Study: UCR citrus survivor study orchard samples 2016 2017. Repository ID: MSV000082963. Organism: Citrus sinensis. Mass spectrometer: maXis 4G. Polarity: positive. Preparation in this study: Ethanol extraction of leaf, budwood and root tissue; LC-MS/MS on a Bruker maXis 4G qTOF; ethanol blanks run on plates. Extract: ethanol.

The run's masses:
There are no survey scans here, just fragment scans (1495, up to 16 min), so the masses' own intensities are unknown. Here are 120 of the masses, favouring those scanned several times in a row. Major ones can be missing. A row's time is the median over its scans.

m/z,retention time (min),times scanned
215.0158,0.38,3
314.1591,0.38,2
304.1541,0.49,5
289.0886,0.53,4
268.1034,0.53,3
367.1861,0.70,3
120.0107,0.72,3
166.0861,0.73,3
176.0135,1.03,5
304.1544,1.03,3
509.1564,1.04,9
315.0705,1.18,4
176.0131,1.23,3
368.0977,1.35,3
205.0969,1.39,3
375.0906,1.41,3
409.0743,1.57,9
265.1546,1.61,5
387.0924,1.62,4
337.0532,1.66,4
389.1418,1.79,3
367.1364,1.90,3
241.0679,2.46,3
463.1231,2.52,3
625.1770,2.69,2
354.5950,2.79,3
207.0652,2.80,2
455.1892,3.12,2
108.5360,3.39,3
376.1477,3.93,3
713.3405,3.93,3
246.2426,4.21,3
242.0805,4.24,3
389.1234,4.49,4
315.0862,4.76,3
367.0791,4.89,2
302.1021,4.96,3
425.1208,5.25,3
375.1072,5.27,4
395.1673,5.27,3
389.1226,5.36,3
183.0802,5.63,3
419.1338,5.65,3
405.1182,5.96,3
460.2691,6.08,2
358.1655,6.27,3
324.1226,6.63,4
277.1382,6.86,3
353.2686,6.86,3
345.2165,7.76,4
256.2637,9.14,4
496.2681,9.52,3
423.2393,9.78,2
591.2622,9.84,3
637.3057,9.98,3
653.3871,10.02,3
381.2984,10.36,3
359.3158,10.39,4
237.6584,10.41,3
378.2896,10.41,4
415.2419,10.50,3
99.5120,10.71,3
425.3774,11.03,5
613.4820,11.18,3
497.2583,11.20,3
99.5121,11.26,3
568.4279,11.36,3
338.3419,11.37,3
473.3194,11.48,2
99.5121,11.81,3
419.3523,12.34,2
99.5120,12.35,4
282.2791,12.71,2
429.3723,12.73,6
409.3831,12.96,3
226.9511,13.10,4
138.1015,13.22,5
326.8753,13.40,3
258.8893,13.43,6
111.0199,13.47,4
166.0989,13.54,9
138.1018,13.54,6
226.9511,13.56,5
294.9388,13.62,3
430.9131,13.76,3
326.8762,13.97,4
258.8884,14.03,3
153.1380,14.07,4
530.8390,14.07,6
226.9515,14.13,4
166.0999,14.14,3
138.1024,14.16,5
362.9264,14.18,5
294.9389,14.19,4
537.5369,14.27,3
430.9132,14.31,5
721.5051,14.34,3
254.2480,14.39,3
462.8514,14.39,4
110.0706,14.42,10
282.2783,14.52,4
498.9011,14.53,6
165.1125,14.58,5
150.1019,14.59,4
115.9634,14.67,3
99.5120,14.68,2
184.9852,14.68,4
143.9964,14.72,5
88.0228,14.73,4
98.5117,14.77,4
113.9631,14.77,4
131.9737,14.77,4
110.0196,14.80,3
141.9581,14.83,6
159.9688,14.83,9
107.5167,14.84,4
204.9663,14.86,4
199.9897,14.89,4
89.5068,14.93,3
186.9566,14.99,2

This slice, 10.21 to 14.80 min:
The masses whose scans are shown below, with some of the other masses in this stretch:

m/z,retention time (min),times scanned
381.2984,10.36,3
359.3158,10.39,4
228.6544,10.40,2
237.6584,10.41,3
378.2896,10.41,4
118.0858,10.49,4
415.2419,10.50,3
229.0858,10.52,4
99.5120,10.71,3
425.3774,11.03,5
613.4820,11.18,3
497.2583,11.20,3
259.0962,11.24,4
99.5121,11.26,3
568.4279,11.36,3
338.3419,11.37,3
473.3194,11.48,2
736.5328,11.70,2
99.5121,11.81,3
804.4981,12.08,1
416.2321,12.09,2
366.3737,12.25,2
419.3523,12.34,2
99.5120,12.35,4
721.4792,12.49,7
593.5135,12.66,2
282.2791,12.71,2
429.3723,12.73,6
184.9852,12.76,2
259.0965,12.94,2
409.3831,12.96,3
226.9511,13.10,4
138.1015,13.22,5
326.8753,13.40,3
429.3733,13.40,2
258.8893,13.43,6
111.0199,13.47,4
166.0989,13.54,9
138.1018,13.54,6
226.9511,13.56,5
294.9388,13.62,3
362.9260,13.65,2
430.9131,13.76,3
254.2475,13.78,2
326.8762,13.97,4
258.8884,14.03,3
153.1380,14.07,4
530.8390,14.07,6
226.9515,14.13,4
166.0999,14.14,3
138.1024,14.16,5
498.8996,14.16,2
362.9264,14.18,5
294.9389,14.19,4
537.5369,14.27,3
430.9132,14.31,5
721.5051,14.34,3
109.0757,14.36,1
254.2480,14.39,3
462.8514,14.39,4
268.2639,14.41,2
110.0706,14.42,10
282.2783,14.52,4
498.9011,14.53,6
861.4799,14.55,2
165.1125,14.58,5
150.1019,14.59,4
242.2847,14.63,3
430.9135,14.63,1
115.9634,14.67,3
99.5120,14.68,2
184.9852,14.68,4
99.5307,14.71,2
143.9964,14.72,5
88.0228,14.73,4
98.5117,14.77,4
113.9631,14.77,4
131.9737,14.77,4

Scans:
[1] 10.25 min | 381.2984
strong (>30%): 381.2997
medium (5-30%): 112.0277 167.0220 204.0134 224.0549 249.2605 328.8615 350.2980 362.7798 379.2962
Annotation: Tentative composition C23H41O4+. A better scan would help confirm this. Some main peaks are unassigned, so the spectrum may be mixed.

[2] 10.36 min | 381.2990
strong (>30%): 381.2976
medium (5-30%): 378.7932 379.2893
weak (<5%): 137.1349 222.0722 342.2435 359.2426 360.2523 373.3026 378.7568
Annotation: Composition C21H42NaO4+; not identified further. This ion alone may not settle the call.

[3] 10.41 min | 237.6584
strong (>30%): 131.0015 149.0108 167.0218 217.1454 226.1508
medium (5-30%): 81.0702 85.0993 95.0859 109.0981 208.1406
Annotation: Unassigned.

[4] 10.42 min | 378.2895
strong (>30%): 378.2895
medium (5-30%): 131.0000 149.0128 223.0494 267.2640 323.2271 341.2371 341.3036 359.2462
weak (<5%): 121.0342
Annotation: Not annotated.

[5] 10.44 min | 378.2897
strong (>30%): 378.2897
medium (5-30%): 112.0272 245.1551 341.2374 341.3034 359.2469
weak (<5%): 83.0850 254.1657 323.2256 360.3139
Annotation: Small ions: 83.0850 C6H11+.

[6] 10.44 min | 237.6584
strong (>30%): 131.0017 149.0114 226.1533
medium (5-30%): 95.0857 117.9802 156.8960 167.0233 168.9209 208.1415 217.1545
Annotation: Not annotated.

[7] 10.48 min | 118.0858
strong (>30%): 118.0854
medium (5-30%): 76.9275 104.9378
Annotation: Composition C5H12NO2+; not identified further. A better scan would help confirm this.

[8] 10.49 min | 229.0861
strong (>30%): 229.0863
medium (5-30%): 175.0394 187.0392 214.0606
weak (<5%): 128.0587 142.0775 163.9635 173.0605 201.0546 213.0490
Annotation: Composition C14H13O3+; not identified further.

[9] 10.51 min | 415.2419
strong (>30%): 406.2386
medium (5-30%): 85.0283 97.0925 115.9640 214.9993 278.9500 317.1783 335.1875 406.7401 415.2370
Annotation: Small ions: 85.0283 C4H5O2+.

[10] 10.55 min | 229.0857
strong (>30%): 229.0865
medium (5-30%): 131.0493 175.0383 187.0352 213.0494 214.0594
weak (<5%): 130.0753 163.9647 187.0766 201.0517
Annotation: Composition C14H13O3+; not identified further.

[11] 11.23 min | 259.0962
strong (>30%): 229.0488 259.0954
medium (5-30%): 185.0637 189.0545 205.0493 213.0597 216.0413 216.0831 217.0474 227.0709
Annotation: Composition C15H15O4+; not identified further. Confidence 0.99.
Peak formulas, by exact mass:
  259.0954 = C15H15O4+ precursor
  229.0488 = C13H9O4+
  227.0709 = C14H11O3+
  217.0474 = C12H9O4+
  205.0493 = C11H9O4+
  189.0545 = C11H9O3+
Chance of each structure for C15H14O4 [M+H]+:
  Alloxanthoxyletin, COc1cc2oc(=O)ccc2c2c1C=CC(C)(C)O2 (0.08)
  5-Methoxyseselin, COc1cc2c(c3oc(=O)ccc13)C=CC(C)(C)O2 (0.08)
  4-methoxy-8,8-dimethylpyrano[2,3-f]chromen-2-one, COc1cc(=O)oc2c3c(ccc12)OC(C)(C)C=C3 (0.05)
  other (0.79)

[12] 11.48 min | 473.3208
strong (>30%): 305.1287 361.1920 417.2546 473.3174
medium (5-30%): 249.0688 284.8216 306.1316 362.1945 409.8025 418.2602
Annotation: C29H46O3P+; most likely C29H45O3P as [M+H]+. No structure assigned. Confidence 0.88.
Peak formulas, by exact mass:
  473.3174 = C29H46O3P+ precursor
  417.2546 = C25H38O3P+
  361.1920 = C21H30O3P+
  305.1287 = C17H22O3P+
Chance of each structure for C29H45O3P [M+H]+:
  CC(C)(C)c1ccc(OP(C)(=O)Oc2ccc(C(C)(C)C)cc2C(C)(C)C)c(C(C)(C)C)c1 (0.25)
  bis(2,4-ditert-butylphenyl) methyl phosphite, COP(Oc1ccc(C(C)(C)C)cc1C(C)(C)C)Oc1ccc(C(C)(C)C)cc1C(C)(C)C (0.14)
  Cc1cc(C(C)(C)C)c(OP(O)Oc2ccc(C(C)(C)C)cc2C(C)(C)C)c(C(C)(C)C)c1 (0.11)
  other (0.50)

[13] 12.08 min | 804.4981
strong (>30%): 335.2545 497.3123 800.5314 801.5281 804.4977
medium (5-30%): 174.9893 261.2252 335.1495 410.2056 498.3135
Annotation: No confident match or formula.

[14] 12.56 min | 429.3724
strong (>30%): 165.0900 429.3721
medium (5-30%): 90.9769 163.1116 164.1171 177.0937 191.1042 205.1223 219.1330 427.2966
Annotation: Composition C29H49O2+; not identified further. Confidence 0.97.
Peak formulas, by exact mass:
  429.3721 = C29H49O2+ precursor
  205.1223 = C13H17O2+
  165.0900 = C10H13O2+
  163.1116 = C11H15O+

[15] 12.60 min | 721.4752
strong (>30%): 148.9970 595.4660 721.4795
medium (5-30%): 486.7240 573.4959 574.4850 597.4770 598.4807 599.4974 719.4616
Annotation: Tentative composition C41H70O8P+. A better scan would help confirm this.

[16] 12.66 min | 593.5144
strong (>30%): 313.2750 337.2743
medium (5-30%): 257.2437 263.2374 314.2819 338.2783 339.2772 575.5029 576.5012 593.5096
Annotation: C37H69O5+; most likely C37H68O5 as [M+H]+. No structure assigned. Confidence 0.93.
Peak formulas, by exact mass:
  593.5096 = C37H69O5+ precursor
  575.5029 = C37H67O4+
  337.2743 = C21H37O3+
  313.2750 = C19H37O3+
  263.2374 = C18H31O+

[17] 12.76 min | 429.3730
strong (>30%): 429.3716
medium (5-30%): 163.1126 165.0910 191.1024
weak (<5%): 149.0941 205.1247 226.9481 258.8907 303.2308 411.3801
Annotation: Composition C29H49O2+; not identified further. Confidence 0.98.
Peak formulas, by exact mass:
  429.3716 = C29H49O2+ precursor
  303.2308 = C20H31O2+
  165.0910 = C10H13O2+
  163.1126 = C11H15O+

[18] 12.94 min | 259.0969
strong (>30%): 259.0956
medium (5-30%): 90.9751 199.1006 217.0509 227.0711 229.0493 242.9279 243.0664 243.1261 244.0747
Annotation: Composition C15H15O4+; not identified further. Confidence 0.99.
Peak formulas, by exact mass:
  259.0956 = C15H15O4+ precursor
  243.0664 = C14H11O4+
  229.0493 = C13H9O4+
  227.0711 = C14H11O3+
  217.0509 = C12H9O4+
Chance of each structure for C15H14O4 [M+H]+:
  Xanthoxyletin, COc1c2c(cc3oc(=O)ccc13)OC(C)(C)C=C2 (0.25)
  Alloxanthoxyletin, COc1cc2oc(=O)ccc2c2c1C=CC(C)(C)O2 (0.08)
  C=C(C)C=Cc1c(O)cc2oc(=O)ccc2c1OC (in silico) (0.03)
  other (0.64)

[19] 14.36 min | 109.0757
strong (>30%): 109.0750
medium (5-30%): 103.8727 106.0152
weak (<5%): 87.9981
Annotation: Tentative composition C6H9N2+.

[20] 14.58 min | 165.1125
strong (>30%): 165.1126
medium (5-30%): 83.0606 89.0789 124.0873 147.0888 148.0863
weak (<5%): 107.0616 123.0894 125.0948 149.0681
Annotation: Composition C8H13N4+; not identified further. Confidence 0.90.
Peak formulas, by exact mass:
  165.1126 = C8H13N4+ precursor
  148.0863 = C8H10N3+
  124.0873 = C6H10N3+
  107.0616 = C6H7N2+
  83.0606 = C4H7N2+

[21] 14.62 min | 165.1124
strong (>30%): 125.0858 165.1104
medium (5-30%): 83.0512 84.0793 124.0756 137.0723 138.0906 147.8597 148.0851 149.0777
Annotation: Losses from the precursor: NH3 to 148.0851. Small ions: 84.0793 C5H10N+.

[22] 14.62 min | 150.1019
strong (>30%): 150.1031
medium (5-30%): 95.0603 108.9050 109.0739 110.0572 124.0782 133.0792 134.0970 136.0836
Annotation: Tentative composition C8H12N3+. A better scan would help confirm this.

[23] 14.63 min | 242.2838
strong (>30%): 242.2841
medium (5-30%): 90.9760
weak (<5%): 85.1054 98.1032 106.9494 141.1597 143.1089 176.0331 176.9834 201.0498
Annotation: Tentative composition C16H36N+.

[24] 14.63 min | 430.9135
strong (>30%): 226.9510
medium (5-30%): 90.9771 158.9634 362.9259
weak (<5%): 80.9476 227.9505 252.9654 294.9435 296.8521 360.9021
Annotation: Likely salt cluster ion. Confidence 0.80.

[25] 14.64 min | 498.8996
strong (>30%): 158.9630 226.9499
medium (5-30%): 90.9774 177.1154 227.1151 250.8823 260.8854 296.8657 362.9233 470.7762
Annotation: Likely salt cluster ion. A better scan would help confirm this. Confidence 0.78.

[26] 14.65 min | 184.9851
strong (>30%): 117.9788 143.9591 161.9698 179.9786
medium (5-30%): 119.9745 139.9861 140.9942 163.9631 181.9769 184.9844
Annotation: Likely inorganic or metal-containing ion. Confidence 0.80.

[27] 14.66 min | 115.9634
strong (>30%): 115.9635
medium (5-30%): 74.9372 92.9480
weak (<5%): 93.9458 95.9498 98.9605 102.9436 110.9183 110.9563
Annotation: Likely inorganic or metal-containing ion. Confidence 0.80.

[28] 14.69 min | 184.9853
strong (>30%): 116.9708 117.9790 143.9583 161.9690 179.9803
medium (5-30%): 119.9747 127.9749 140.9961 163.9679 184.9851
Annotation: Likely inorganic or metal-containing ion. Confidence 0.80.

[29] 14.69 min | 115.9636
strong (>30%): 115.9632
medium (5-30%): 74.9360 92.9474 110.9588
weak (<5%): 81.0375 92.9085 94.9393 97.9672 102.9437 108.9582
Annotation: Likely inorganic or metal-containing ion. Confidence 0.80.

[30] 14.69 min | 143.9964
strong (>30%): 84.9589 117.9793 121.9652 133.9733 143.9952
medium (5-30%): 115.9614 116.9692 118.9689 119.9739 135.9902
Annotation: Likely inorganic or metal-containing ion. Confidence 0.80.

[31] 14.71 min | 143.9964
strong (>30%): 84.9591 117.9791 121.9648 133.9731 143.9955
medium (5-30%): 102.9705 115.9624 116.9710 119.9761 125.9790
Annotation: Likely inorganic or metal-containing ion. Confidence 0.80.

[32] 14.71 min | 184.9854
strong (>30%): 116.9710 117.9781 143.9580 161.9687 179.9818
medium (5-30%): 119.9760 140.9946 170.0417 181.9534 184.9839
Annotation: Likely inorganic or metal-containing ion. Confidence 0.80.

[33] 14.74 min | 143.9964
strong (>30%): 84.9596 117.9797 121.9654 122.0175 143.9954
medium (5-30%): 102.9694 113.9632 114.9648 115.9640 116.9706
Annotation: Likely inorganic or metal-containing ion. A better scan would help confirm this. Confidence 0.78.

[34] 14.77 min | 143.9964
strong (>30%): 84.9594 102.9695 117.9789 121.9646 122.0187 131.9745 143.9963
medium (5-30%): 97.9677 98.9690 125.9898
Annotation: Likely inorganic or metal-containing ion. Confidence 0.80.

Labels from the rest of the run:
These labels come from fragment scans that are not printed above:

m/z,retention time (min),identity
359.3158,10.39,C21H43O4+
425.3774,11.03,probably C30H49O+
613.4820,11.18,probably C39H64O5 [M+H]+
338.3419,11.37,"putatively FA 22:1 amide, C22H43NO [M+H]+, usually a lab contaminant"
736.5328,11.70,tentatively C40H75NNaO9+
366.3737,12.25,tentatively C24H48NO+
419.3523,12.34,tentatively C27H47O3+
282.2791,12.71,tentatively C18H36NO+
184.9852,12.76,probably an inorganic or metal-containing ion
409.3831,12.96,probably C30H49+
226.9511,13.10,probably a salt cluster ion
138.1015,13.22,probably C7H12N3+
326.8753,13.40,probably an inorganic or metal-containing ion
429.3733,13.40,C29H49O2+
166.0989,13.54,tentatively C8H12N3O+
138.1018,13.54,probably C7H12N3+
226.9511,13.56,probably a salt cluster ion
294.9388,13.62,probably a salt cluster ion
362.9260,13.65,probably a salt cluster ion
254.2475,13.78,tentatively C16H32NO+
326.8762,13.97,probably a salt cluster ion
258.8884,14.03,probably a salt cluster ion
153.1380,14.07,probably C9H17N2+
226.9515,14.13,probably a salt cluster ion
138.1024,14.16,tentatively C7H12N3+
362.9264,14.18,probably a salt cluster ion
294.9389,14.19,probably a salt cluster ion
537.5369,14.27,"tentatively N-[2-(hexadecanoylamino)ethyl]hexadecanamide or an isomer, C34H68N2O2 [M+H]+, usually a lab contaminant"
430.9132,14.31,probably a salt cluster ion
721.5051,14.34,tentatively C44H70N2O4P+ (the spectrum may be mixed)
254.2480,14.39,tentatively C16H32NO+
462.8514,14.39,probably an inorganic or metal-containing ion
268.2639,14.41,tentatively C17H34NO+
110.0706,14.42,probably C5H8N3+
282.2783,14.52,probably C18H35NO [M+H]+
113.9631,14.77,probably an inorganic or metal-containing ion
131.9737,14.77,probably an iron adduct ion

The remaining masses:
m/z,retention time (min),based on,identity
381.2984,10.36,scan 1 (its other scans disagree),tentatively C23H41O4+ (the spectrum may be mixed)
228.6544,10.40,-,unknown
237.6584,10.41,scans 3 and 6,unknown
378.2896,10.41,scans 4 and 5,unknown
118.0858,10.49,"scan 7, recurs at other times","probably C5H12NO2+ (perhaps background, or a peak's tail)"
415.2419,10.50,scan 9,unknown
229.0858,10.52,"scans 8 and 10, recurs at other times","probably C14H13O3+ (perhaps background, or a peak's tail)"
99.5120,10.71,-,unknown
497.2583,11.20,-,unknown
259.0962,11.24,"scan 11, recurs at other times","C15H15O4+ (perhaps background, or a peak's tail)"
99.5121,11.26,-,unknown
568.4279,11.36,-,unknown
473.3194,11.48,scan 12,probably C29H45O3P [M+H]+
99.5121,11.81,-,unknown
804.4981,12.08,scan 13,unknown
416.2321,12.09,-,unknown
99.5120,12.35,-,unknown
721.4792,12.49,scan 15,tentatively C41H70O8P+
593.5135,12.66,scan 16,probably C37H68O5 [M+H]+
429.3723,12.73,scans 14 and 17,C29H49O2+
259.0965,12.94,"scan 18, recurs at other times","C15H15O4+ (perhaps background, or a peak's tail)"
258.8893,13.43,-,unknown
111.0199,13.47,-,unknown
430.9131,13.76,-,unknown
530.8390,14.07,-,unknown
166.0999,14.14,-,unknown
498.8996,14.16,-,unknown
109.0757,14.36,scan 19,tentatively C6H9N2+
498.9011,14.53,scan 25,probably a salt cluster ion
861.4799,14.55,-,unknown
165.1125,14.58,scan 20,C8H13N4+
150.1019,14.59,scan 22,tentatively C8H12N3+
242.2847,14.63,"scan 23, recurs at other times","tentatively C16H36N+ (perhaps background, or a peak's tail)"
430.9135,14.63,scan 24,probably a salt cluster ion
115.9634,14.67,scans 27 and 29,probably an inorganic or metal-containing ion
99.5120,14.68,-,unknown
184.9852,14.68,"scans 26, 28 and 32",probably an inorganic or metal-containing ion
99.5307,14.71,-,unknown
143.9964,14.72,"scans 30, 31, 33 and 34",probably an inorganic or metal-containing ion
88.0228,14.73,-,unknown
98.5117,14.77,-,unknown